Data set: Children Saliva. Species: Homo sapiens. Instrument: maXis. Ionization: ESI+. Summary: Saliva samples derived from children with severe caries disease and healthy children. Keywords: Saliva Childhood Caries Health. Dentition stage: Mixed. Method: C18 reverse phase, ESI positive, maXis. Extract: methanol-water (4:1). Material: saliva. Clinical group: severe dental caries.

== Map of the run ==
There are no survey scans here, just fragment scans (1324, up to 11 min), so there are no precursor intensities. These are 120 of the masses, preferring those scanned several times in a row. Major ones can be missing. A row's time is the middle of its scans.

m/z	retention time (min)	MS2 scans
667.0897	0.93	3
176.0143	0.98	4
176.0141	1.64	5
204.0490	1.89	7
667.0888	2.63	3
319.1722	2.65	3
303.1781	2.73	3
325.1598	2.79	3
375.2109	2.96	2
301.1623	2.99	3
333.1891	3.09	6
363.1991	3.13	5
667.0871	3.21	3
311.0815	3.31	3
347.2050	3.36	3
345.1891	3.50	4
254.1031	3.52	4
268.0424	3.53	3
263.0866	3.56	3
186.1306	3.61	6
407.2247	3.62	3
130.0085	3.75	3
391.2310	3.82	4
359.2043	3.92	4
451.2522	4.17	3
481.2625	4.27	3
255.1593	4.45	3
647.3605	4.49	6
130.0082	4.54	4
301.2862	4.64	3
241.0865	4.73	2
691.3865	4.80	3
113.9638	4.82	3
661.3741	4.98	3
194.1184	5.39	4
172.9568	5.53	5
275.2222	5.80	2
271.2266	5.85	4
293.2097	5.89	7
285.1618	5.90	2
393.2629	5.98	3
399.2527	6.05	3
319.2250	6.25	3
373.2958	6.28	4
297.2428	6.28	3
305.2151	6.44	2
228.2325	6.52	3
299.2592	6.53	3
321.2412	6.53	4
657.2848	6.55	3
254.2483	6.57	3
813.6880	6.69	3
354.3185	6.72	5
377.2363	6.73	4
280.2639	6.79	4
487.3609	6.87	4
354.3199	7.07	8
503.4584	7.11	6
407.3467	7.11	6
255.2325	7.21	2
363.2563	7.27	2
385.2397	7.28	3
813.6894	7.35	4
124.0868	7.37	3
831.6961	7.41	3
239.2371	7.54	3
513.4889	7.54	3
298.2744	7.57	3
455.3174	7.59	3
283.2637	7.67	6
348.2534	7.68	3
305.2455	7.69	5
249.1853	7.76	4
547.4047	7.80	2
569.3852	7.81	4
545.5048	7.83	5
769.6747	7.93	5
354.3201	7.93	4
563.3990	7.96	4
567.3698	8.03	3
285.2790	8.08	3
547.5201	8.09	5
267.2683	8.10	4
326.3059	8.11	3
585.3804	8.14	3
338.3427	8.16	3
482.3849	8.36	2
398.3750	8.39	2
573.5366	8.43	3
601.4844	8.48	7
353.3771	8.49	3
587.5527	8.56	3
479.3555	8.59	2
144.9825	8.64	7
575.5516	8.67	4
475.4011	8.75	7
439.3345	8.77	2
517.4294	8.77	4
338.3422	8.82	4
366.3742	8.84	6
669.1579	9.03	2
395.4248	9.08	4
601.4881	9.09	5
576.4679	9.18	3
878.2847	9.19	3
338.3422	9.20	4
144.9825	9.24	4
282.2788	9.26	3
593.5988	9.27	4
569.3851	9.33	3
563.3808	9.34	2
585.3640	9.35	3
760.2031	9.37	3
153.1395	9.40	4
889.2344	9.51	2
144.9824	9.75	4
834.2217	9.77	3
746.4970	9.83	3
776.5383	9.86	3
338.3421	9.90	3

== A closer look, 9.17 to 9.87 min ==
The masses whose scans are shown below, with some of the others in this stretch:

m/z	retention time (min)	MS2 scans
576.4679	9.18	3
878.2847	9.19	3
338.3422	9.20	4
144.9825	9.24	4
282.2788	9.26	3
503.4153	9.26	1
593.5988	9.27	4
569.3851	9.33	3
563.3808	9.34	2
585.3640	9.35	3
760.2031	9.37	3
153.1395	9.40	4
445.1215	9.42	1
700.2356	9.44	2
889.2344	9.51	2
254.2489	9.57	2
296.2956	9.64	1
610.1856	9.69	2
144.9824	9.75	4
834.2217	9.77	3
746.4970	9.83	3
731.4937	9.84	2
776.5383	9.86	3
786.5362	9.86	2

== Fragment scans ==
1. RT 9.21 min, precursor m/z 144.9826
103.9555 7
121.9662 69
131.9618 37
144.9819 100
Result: Reads as inorganic or metal-containing ion. (p = 0.80)

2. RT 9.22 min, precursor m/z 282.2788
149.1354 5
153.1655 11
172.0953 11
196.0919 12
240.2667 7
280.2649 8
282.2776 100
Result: Ion formula probably C18H36NO+.

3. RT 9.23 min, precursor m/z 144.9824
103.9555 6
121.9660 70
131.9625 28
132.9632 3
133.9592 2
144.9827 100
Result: Reads as inorganic or metal-containing ion. This scan alone may not settle the call. (p = 0.69)

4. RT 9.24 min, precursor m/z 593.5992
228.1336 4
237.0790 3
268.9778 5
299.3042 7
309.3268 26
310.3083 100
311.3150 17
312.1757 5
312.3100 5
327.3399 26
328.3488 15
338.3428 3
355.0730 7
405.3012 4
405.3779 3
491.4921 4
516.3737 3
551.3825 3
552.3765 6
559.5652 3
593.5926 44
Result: Likely formula C38H76N2O2 ([M+H]+, ion C38H77N2O2+). This scan alone may not settle the call. (p = 0.74).
Chance of each structure for C38H76N2O2 [M+H]+:
  0.41 CCCCCCCCCCCCCCCCCC(=O)NCCNC(=O)CCCCCCCCCCCCCCCCC
  0.05 CC(C)CCCCCCCCCCCCCCC(=O)NCCNC(=O)CCCCCCCCCCCCCCC(C)C
  0.54 other
Fragment ions:
  593.5926 C38H77N2O2+ (precursor)
  310.3083 C20H40NO+
  309.3268 C20H41N2+
  299.3042 C18H39N2O+

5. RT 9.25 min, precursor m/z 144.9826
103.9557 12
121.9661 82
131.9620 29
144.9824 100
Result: Reads as inorganic or metal-containing ion. (p = 0.80)

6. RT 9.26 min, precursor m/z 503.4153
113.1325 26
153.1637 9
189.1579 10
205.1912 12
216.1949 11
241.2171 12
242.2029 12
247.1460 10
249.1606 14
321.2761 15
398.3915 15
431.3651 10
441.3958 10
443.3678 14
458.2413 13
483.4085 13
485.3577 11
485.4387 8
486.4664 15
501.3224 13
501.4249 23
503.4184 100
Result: Neutral losses: HF to 483.4085. By mass alone: 153.1637 C11H21+, 113.1325 C8H17+.

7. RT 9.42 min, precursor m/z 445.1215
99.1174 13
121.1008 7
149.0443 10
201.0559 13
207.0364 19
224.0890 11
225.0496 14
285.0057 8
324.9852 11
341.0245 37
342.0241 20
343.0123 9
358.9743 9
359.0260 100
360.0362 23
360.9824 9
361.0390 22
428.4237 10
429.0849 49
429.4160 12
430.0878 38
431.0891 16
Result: By mass alone: 121.1008 C9H13+, 99.1174 C7H15+.

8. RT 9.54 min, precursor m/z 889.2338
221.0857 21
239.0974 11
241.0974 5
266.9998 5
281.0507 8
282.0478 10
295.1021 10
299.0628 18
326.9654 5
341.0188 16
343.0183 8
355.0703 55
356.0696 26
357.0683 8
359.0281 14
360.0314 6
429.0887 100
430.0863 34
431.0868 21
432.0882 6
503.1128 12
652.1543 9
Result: Reads as siloxane background ion. (p = 0.95)

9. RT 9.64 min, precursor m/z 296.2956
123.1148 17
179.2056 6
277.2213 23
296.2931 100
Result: Ion formula probably C19H38NO+.

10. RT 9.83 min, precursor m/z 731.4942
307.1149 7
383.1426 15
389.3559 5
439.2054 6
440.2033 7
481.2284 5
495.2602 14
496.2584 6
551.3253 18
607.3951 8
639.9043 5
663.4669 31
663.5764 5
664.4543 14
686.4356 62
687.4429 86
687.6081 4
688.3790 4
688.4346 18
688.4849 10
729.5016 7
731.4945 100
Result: Neutral losses: HNCO to 688.4849, C2H7N to 686.4356.

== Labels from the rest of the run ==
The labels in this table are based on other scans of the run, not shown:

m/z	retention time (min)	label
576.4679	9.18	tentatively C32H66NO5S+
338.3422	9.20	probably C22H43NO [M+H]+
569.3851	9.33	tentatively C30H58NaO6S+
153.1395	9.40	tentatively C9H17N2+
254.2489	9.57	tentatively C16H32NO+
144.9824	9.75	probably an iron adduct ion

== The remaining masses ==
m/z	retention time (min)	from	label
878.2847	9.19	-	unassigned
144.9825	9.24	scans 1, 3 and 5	probably an inorganic or metal-containing ion
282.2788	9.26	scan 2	tentatively C18H36NO+
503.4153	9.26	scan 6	unassigned
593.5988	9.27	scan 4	probably C38H76N2O2 [M+H]+
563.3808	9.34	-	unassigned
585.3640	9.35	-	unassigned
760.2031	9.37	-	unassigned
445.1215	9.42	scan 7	unassigned
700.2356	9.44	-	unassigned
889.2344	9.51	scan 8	probably a siloxane background ion
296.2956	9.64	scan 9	tentatively C19H38NO+
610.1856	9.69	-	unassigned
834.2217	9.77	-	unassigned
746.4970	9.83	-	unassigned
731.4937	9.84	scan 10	unassigned
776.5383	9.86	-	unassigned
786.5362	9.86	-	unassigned